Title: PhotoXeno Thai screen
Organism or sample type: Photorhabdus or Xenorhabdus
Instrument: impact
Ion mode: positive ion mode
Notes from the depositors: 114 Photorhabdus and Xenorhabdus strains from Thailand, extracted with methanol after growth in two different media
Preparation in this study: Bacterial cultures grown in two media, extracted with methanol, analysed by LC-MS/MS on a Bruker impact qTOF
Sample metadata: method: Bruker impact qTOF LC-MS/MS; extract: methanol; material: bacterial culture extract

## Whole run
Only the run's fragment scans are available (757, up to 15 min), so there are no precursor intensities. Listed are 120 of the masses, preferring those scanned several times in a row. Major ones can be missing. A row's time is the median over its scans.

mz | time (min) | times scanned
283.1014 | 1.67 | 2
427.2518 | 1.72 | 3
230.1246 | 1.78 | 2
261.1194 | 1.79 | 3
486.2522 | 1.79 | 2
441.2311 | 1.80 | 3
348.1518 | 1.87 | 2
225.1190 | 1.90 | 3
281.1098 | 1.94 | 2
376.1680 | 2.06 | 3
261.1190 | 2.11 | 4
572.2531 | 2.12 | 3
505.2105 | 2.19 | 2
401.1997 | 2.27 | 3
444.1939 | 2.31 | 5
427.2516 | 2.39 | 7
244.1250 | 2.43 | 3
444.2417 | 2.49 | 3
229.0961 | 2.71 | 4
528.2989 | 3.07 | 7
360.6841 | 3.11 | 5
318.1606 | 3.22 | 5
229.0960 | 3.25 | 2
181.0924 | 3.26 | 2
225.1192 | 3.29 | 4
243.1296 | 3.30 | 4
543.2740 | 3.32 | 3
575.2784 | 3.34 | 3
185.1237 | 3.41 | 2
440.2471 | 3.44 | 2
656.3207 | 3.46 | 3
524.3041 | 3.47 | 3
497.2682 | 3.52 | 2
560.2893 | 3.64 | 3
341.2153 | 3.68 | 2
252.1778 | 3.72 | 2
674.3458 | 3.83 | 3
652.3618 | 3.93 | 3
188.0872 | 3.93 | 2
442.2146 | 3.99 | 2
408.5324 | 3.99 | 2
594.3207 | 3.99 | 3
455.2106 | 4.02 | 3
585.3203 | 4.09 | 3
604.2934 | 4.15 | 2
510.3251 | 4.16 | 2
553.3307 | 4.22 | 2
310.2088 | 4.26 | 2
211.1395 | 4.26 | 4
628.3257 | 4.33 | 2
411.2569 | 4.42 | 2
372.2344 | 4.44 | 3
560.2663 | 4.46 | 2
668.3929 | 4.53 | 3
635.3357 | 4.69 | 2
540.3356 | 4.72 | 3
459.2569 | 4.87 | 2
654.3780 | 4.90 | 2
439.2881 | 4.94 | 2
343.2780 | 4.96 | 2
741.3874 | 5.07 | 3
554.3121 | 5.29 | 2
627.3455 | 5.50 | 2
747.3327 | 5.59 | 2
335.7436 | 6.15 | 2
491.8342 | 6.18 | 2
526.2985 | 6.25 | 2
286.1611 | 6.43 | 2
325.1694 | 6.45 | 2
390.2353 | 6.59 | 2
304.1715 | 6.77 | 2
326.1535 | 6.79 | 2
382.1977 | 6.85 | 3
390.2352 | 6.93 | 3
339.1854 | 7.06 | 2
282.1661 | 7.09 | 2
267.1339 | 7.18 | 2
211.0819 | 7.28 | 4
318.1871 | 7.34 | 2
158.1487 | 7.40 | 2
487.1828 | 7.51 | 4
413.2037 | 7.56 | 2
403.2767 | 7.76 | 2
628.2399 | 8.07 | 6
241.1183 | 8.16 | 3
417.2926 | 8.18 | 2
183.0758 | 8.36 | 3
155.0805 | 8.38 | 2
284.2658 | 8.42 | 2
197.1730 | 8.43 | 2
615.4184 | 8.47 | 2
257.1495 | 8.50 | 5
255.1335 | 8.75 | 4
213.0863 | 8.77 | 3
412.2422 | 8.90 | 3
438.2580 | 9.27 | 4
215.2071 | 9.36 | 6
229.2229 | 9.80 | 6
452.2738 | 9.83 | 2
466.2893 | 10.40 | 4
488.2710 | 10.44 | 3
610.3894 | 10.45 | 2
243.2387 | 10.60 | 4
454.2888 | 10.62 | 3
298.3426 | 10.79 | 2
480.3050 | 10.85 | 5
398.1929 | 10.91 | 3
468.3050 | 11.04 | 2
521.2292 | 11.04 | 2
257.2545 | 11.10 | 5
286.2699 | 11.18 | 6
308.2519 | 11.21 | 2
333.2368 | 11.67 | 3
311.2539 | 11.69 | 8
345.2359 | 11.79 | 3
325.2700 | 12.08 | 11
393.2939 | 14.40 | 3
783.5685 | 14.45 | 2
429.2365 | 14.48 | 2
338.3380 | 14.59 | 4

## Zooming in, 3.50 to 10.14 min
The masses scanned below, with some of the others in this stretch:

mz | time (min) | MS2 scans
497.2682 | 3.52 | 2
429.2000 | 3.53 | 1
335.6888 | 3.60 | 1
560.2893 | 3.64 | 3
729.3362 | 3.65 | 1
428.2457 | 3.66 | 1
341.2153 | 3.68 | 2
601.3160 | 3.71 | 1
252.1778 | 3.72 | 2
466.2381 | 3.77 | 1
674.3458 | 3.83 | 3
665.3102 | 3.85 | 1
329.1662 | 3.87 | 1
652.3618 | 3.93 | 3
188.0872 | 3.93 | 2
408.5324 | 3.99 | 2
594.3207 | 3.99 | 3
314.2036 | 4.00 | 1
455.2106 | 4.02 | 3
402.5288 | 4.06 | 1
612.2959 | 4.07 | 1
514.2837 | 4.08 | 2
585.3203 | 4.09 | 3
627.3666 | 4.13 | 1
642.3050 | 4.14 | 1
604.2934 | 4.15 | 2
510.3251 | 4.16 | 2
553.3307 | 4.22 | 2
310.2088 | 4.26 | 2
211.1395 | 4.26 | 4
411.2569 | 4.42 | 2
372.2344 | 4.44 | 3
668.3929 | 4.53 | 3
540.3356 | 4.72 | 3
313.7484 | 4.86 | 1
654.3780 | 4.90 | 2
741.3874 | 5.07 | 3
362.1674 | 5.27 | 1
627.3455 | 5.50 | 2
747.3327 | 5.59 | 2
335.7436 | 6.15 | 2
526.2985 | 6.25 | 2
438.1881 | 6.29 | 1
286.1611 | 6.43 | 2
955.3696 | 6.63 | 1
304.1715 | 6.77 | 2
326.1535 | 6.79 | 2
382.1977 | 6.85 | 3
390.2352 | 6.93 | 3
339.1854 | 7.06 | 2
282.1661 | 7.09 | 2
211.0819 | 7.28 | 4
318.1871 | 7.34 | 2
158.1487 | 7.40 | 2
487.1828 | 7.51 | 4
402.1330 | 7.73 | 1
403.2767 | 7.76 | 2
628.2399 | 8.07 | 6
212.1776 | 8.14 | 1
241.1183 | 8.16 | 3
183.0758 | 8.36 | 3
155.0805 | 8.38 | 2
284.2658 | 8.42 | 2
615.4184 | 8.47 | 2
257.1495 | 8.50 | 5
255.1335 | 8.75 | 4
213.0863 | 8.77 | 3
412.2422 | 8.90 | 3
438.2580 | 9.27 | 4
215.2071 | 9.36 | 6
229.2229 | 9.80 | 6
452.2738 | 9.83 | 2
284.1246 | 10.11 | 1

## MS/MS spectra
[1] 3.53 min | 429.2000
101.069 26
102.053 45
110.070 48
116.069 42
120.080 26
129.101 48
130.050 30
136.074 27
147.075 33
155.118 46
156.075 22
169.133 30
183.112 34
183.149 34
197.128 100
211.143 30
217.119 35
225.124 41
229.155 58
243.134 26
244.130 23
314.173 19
Small ions: 116.069 C5H10NO2+, 102.053 C4H8NO2+, 101.069 C4H9N2O+.

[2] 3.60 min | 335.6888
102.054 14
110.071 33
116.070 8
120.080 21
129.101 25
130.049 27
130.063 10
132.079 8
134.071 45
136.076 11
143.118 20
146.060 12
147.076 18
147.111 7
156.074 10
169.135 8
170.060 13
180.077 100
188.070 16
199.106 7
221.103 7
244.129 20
Small ions: 116.070 C5H10NO2+, 102.054 C4H8NO2+.

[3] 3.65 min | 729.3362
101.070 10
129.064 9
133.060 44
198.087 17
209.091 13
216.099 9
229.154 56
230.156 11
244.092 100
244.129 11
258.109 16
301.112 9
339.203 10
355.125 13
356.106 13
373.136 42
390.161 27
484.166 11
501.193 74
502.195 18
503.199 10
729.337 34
Tentative formulas, best first: C42H45N6O6+, score 0.65; C41H49N2O10+, score 0.14. Top candidate: [M+H]+ of C42H44N6O6. Assuming C42H45N6O6+: peaks explained: 501.193 C31H25N4O3+, 484.166 C31H22N3O3+, 356.106 C26H14NO+, 301.112 C11H17N4O6+, 244.092 C9H14N3O5+, 229.154 C11H21N2O3+, 209.091 C10H13N2O3+, 198.087 C8H12N3O3+, 133.060 C4H9N2O3+, 129.064 C5H9N2O2+, 101.070 C4H9N2O+.

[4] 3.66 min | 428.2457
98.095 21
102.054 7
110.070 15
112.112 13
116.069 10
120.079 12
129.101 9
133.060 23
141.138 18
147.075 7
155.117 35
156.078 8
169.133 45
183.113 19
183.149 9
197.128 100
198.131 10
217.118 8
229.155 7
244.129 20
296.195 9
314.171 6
Likely formula C19H33N5O6 ([M+H]+, ion C19H34N5O6+).
Assigned peaks:
- m/z 314.171 C14H24N3O5+ (C5H10N2O lost)
- m/z 296.195 C15H26N3O3+ (C4H8N2O3 lost)
- m/z 244.129 C10H18N3O4+ (C9H16N2O2 lost)
- m/z 197.128 C10H17N2O2+
- m/z 183.149 C10H19N2O+
- m/z 183.113 C9H15N2O2+
- m/z 169.133 C9H17N2O+
- m/z 155.117 C8H15N2O+
- m/z 147.075 C5H11N2O3+
- m/z 141.138 C8H17N2+
- m/z 133.060 C4H9N2O3+
- m/z 129.101 C6H13N2O+
- m/z 116.069 C5H10NO2+
- m/z 112.112 C7H14N+
- m/z 110.070 C5H8N3+
- m/z 102.054 C4H8NO2+
- m/z 98.095 C6H12N+

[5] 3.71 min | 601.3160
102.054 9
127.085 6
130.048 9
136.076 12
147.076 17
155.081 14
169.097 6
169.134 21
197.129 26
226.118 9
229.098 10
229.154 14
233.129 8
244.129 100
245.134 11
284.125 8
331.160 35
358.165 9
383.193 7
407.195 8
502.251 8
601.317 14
Composition C26H45N6O10+; not identified further. Another ion of the same compound would help confirm this.
Assigned peaks:
- m/z 601.317 C26H45N6O10+ (precursor)
- m/z 502.251 C21H36N5O9+ (C5H9NO lost)
- m/z 358.165 C13H28NO10+
- m/z 229.154 C11H21N2O3+
- m/z 226.118 C10H16N3O3+
- m/z 197.129 C10H17N2O2+
- m/z 169.134 C9H17N2O+
- m/z 169.097 C8H13N2O2+
- m/z 155.081 C7H11N2O2+
- m/z 147.076 C5H11N2O3+
- m/z 136.076 C8H10NO+
- m/z 130.048 C5H8NO3+
- m/z 127.085 C6H11N2O+
- m/z 102.054 C4H8NO2+

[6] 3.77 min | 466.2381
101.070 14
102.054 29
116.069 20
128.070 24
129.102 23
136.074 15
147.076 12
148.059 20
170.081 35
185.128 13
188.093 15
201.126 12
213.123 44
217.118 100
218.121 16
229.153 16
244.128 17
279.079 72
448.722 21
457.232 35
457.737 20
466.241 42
Small ions: 116.069 C5H10NO2+, 102.054 C4H8NO2+, 101.070 C4H9N2O+.

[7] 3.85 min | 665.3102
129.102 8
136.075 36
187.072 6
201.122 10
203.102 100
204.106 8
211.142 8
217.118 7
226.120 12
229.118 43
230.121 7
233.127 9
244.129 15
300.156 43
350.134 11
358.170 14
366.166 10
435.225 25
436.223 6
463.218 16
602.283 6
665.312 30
Likely formula C30H44N6O11 ([M+H]+, ion C30H45N6O11+).
Assigned peaks:
- m/z 665.312 C30H45N6O11+ (precursor)
- m/z 602.283 C29H40N5O9+ (CH5NO2 lost)
- m/z 233.127 C13H17N2O2+
- m/z 211.142 C11H19N2O2+
- m/z 201.122 C9H17N2O3+
- m/z 136.075 C8H10NO+
- m/z 129.102 C6H13N2O+
Ranked candidates for C30H44N6O11 [M+H]+:
- CC(C)CC(N)C(=O)NC(CC(=O)O)C(=O)NC(C)C(=O)NC(Cc1ccc(O)cc1)C(=O)N1CCCC1C(=O)NC(CO)C(=O)O (in silico) 0.10
- not listed 0.90

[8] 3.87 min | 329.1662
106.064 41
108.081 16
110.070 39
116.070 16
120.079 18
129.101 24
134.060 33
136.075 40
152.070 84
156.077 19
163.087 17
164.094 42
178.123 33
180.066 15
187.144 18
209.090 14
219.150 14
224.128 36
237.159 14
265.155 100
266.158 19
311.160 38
Small ions: 116.070 C5H10NO2+.

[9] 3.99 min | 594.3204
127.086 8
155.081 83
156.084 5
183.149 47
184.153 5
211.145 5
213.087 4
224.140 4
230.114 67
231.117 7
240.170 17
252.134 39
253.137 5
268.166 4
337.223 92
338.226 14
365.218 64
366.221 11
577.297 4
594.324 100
[M+H]+ of C27H43N7O8; a weak lead is CCC(C)C(NC(=O)C1CCCN1C(=O)CNC(=O)C1CCCN1)C(=O)N1CCCC1C(=O)NC(CC(N)=O)C(=O)O or something close to it.
Assigned peaks:
- m/z 594.324 C27H44N7O8+ (precursor)
- m/z 577.297 C27H41N6O8+ (NH3 lost)
- m/z 183.149 C10H19N2O+
- m/z 155.081 C7H11N2O2+
- m/z 127.086 C6H11N2O+

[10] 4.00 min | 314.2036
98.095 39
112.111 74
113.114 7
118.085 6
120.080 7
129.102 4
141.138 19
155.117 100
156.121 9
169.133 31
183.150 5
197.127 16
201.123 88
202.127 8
Likely formula C15H27N3O4 ([M+H]+, ion C15H28N3O4+). Class: Carboxylic acids and derivatives.
Assigned peaks:
- m/z 201.123 C9H17N2O3+ (C6H11NO lost)
- m/z 197.127 C10H17N2O2+ (C5H11NO2 lost)
- m/z 183.150 C10H19N2O+ (C5H9NO3 lost)
- m/z 169.133 C9H17N2O+ (C6H11NO3 lost)
- m/z 155.117 C8H15N2O+ (C7H13NO3 lost)
- m/z 141.138 C8H17N2+ (C7H11NO4 lost)
- m/z 129.102 C6H13N2O+ (C9H15NO3 lost)
- m/z 118.085 C5H12NO2+ (C10H16N2O2 lost)
- m/z 112.111 C7H14N+
- m/z 98.095 C6H12N+

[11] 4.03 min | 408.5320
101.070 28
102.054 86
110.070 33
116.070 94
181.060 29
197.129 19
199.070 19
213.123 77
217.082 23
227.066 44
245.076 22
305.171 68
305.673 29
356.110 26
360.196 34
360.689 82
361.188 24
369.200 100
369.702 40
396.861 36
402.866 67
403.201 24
Small ions: 116.070 C5H10NO2+, 102.054 C4H8NO2+, 101.070 C4H9N2O+.

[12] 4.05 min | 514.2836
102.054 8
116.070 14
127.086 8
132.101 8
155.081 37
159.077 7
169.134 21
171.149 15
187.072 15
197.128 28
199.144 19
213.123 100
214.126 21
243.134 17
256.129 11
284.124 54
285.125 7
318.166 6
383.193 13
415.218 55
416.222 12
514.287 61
Likely formula C23H39N5O8 ([M+H]+, ion C23H40N5O8+).
Assigned peaks:
- m/z 514.287 C23H40N5O8+ (precursor)
- m/z 415.218 C18H31N4O7+ (C5H9NO lost)
- m/z 284.124 C12H18N3O5+
- m/z 213.123 C10H17N2O3+
- m/z 199.144 C10H19N2O2+
- m/z 197.128 C10H17N2O2+
- m/z 187.072 C7H11N2O4+
- m/z 171.149 C9H19N2O+
- m/z 169.134 C9H17N2O+
- m/z 159.077 C6H11N2O3+
- m/z 155.081 C7H11N2O2+
- m/z 132.101 C6H14NO2+
- m/z 127.086 C6H11N2O+
- m/z 116.070 C5H10NO2+
- m/z 102.054 C4H8NO2+

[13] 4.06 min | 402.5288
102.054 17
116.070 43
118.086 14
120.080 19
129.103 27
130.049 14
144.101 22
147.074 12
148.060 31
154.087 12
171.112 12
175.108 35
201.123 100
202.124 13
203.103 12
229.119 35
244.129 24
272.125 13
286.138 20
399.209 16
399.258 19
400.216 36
Small ions: 154.087 C8H12NO2+, 147.074 C5H11N2O3+, 118.086 C5H12NO2+, 116.070 C5H10NO2+, 102.054 C4H8NO2+.

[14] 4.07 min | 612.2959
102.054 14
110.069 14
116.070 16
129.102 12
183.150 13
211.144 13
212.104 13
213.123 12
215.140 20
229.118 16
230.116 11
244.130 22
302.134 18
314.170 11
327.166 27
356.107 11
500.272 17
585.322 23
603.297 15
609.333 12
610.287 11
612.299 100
Small ions: 116.070 C5H10NO2+, 102.054 C4H8NO2+.

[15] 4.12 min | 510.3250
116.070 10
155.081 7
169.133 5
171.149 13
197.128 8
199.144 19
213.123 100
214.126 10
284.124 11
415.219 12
Likely CC(C)C(N)C(=O)NC(C(=O)NC(C(=O)N1CCCC1C(=O)N1CCCC1C(=O)O)C(C)C)C(C)C or a close isomer (C25H43N5O6, [M+H]+). Class: Polypeptides.
Assigned peaks:
- m/z 284.124 C12H18N3O5+
- m/z 213.123 C10H17N2O3+
- m/z 199.144 C10H19N2O2+
- m/z 197.128 C10H17N2O2+
- m/z 171.149 C9H19N2O+
- m/z 169.133 C9H17N2O+
- m/z 155.081 C7H11N2O2+
- m/z 116.070 C5H10NO2+

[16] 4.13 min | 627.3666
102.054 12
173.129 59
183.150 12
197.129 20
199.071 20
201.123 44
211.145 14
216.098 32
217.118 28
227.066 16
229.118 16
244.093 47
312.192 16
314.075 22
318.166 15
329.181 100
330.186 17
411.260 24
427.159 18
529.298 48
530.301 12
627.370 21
[M+H]+ of C29H50N6O9; a weak lead is CCC(C)C(NC(=O)C1CCCN1C(=O)C(N)C(C)C)C(=O)NC(C(=O)N1CCCC1C(=O)NC(C(=O)O)C(C)O)C(C)O or something close to it. Class: Polypeptides.
Assigned peaks:
- m/z 627.370 C29H51N6O9+ (precursor)
- m/z 427.159 C16H23N6O8+
- m/z 216.098 C8H14N3O4+
- m/z 201.123 C9H17N2O3+
- m/z 197.129 C10H17N2O2+
- m/z 183.150 C10H19N2O+
- m/z 173.129 C8H17N2O2+
- m/z 102.054 C4H8NO2+
Ranked candidates for C29H50N6O9 [M+H]+:
- CCC(C)C(NC(=O)C1CCCN1C(=O)C(N)C(C)C)C(=O)NC(C(=O)N1CCCC1C(=O)NC(C(=O)O)C(C)O)C(C)O 0.29
- CC(C)CC(NC(=O)C1CCCN1C(=O)C(N)C(C)C)C(=O)NC(C(=O)N1CCCC1C(=O)NC(C(=O)O)C(C)O)C(C)O (in silico) 0.05
- not listed 0.66

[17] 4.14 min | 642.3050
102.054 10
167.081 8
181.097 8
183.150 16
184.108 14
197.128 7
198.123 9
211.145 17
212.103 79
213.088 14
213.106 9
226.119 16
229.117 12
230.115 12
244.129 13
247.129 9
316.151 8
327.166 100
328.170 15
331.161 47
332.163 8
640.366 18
Likely formula C27H43N7O11 ([M+H]+, ion C27H44N7O11+).
Assigned peaks:
- m/z 212.103 C9H14N3O3+
- m/z 198.123 C9H16N3O2+
- m/z 197.128 C10H17N2O2+
- m/z 184.108 C8H14N3O2+
- m/z 183.150 C10H19N2O+
- m/z 181.097 C9H13N2O2+
- m/z 167.081 C8H11N2O2+
- m/z 102.054 C4H8NO2+

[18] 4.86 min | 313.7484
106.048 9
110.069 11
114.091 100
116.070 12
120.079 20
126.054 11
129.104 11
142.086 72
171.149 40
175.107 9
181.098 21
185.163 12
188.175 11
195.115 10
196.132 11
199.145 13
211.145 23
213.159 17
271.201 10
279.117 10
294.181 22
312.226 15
Small ions: 106.048 C3H8NO3+.

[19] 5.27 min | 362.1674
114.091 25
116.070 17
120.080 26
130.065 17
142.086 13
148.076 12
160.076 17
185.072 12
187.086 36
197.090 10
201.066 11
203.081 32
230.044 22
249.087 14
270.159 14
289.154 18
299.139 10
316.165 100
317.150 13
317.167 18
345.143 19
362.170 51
Likely formula C18H23N3O5 ([M+H]+, ion C18H24N3O5+). Class: Carboxylic acids and derivatives.
Assigned peaks:
- m/z 362.170 C18H24N3O5+ (precursor)
- m/z 345.143 C18H21N2O5+ (NH3 lost)
- m/z 317.150 C17H21N2O4+ (CH3NO lost)
- m/z 316.165 C17H22N3O3+ (CH2O2 lost)
- m/z 299.139 C17H19N2O3+ (CH5NO2 lost)
- m/z 289.154 C16H21N2O3+ (C2H3NO2 lost)
- m/z 270.159 C16H20N3O+ (C2H4O4 lost)
- m/z 230.044 C12H8NO4+ (C6H16N2O lost)
- m/z 203.081 C11H11N2O2+ (C7H13NO3 lost)
- m/z 201.066 C11H9N2O2+ (C7H15NO3 lost)
- m/z 197.090 C9H13N2O3+ (C9H11NO2 lost)
- m/z 187.086 C11H11N2O+ (C7H13NO4 lost)
- m/z 185.072 C11H9N2O+ (C7H15NO4 lost)
- m/z 160.076 C10H10NO+
- m/z 148.076 C9H10NO+
- m/z 142.086 C7H12NO2+
- m/z 130.065 C9H8N+
- m/z 116.070 C5H10NO2+
- m/z 114.091 C6H12NO+

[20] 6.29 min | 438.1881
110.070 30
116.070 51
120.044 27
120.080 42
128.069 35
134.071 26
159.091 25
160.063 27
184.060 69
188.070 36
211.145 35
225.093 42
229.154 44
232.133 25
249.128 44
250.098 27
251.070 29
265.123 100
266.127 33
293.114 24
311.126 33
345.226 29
Small ions: 116.070 C5H10NO2+.

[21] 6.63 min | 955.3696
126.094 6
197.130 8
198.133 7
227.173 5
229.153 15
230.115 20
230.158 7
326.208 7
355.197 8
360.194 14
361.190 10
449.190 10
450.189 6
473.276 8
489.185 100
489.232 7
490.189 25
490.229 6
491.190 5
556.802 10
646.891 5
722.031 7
Likely formula C22H30N2O9 ([2M+Na]+, ion C44H60N4NaO18+). Another ion of the same compound would help confirm this.

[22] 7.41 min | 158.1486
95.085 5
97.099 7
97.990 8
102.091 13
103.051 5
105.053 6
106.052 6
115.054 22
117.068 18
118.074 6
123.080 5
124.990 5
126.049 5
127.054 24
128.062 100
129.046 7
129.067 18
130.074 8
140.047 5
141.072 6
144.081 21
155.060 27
No confident match or formula.

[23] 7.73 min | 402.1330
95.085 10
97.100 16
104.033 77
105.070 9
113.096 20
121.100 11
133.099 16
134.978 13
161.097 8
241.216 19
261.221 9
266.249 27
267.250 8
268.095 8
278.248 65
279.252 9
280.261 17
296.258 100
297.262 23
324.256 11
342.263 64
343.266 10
Small ions: 104.033 C3H6NO3+, 97.100 C7H13+.

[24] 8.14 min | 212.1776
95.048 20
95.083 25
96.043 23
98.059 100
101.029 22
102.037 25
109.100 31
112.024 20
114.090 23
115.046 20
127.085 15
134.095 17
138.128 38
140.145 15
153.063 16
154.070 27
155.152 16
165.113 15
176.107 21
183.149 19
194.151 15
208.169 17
Small ions: 138.128 C9H16N+.

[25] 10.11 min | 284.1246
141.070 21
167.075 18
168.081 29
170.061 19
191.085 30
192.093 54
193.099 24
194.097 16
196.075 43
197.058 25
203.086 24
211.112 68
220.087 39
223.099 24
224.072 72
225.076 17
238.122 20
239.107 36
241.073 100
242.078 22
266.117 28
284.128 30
Formula C17H17NO3 ([M+H]+), rings plus double bonds: 10. No structure assigned.
Assigned peaks:
- m/z 284.128 C17H18NO3+ (precursor)
- m/z 266.117 C17H16NO2+ (H2O lost)
- m/z 239.107 C16H15O2+ (CH3NO lost)
- m/z 238.122 C16H16NO+ (CH2O2 lost)
- m/z 224.072 C14H10NO2+ (C3H8O lost)
- m/z 211.112 C15H15O+ (C2H3NO2 lost)
- m/z 203.086 C16H11+
- m/z 197.058 C13H9O2+ (C4H9NO lost)
- m/z 196.075 C13H10NO+ (C4H8O2 lost)
- m/z 191.085 C15H11+ (C2H7NO3 lost)
- m/z 170.061 C11H8NO+ (C6H10O2 lost)
- m/z 168.081 C12H10N+ (C5H8O3 lost)
- m/z 141.070 C11H9+ (C6H9NO3 lost)

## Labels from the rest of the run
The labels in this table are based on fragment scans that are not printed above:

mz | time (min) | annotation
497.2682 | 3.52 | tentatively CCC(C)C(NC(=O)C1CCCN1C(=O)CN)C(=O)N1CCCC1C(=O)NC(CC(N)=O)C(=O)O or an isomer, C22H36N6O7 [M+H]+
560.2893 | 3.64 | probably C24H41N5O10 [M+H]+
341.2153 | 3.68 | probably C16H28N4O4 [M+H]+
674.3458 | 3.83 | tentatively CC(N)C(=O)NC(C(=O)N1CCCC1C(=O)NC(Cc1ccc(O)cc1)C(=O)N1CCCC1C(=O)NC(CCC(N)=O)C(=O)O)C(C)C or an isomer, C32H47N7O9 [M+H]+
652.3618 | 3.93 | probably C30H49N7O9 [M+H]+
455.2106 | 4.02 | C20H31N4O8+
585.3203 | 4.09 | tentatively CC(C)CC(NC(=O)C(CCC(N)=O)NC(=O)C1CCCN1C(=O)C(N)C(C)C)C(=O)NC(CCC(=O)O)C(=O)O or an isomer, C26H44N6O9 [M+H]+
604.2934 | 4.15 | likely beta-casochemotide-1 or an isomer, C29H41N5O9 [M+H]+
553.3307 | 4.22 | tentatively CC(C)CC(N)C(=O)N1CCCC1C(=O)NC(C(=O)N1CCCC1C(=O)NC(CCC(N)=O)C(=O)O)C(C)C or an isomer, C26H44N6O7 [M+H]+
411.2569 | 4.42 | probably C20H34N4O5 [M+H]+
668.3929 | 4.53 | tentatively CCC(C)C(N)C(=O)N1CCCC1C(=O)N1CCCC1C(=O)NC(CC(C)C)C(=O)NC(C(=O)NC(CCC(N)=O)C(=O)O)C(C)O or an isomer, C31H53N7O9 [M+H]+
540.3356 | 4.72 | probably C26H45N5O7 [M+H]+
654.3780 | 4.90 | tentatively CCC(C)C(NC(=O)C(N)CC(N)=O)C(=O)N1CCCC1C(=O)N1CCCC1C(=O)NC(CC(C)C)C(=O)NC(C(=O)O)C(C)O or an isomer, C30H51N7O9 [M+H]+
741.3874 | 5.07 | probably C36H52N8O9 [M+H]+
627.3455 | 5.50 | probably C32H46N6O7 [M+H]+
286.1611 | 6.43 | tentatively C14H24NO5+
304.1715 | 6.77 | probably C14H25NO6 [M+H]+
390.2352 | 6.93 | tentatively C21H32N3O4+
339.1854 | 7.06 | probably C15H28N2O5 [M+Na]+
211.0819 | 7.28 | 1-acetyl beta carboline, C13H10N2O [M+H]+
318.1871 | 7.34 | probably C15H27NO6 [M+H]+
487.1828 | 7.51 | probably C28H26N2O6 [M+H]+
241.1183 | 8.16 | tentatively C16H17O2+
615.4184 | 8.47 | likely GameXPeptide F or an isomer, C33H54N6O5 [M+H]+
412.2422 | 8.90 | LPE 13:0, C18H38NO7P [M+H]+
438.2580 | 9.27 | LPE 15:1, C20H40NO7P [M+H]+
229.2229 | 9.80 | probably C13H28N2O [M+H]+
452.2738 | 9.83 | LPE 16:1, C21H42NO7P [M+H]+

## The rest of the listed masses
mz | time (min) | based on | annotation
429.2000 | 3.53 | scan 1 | not assigned
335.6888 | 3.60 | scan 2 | not assigned
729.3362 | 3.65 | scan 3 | not assigned
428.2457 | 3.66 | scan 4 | probably C19H33N5O6 [M+H]+
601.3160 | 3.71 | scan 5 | probably C26H45N6O10+
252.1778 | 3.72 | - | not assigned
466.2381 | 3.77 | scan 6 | not assigned
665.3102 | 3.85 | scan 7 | probably C30H44N6O11 [M+H]+
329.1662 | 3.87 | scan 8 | not assigned
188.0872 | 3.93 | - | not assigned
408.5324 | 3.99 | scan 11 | not assigned
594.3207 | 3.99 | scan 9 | tentatively CCC(C)C(NC(=O)C1CCCN1C(=O)CNC(=O)C1CCCN1)C(=O)N1CCCC1C(=O)NC(CC(N)=O)C(=O)O or an isomer, C27H43N7O8 [M+H]+
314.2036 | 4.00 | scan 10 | probably C15H27N3O4 [M+H]+
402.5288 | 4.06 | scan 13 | not assigned
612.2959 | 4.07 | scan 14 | not assigned
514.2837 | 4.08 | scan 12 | probably C23H39N5O8 [M+H]+
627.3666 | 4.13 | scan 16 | tentatively CCC(C)C(NC(=O)C1CCCN1C(=O)C(N)C(C)C)C(=O)NC(C(=O)N1CCCC1C(=O)NC(C(=O)O)C(C)O)C(C)O or an isomer, C29H50N6O9 [M+H]+
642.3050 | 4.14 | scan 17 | probably C27H43N7O11 [M+H]+
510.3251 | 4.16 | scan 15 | likely CC(C)C(N)C(=O)NC(C(=O)NC(C(=O)N1CCCC1C(=O)N1CCCC1C(=O)O)C(C)C)C(C)C or an isomer, C25H43N5O6 [M+H]+
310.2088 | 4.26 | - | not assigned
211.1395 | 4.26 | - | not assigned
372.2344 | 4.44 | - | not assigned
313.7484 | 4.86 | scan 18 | not assigned
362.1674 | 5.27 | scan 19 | probably C18H23N3O5 [M+H]+
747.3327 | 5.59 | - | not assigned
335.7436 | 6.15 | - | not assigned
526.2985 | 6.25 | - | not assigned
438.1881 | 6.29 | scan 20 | not assigned
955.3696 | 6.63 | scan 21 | probably C22H30N2O9 [2M+Na]+
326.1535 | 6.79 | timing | probably [M+Na]+ of the molecule that gives 304.1715 (C14H25NO6)
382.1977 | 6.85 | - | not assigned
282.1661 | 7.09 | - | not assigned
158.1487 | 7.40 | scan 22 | not assigned
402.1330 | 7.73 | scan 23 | not assigned
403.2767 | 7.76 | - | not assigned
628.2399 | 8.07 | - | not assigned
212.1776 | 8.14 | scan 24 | not assigned
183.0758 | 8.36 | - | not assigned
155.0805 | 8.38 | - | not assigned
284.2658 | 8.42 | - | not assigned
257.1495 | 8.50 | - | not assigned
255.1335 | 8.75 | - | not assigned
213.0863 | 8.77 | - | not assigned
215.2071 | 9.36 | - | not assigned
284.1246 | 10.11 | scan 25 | probably C17H17NO3 [M+H]+

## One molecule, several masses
- At 6.77 min, 2 masses probably come from one molecule, C14H25NO6: 304.1715 [M+H]+ and 326.1535 [M+Na]+.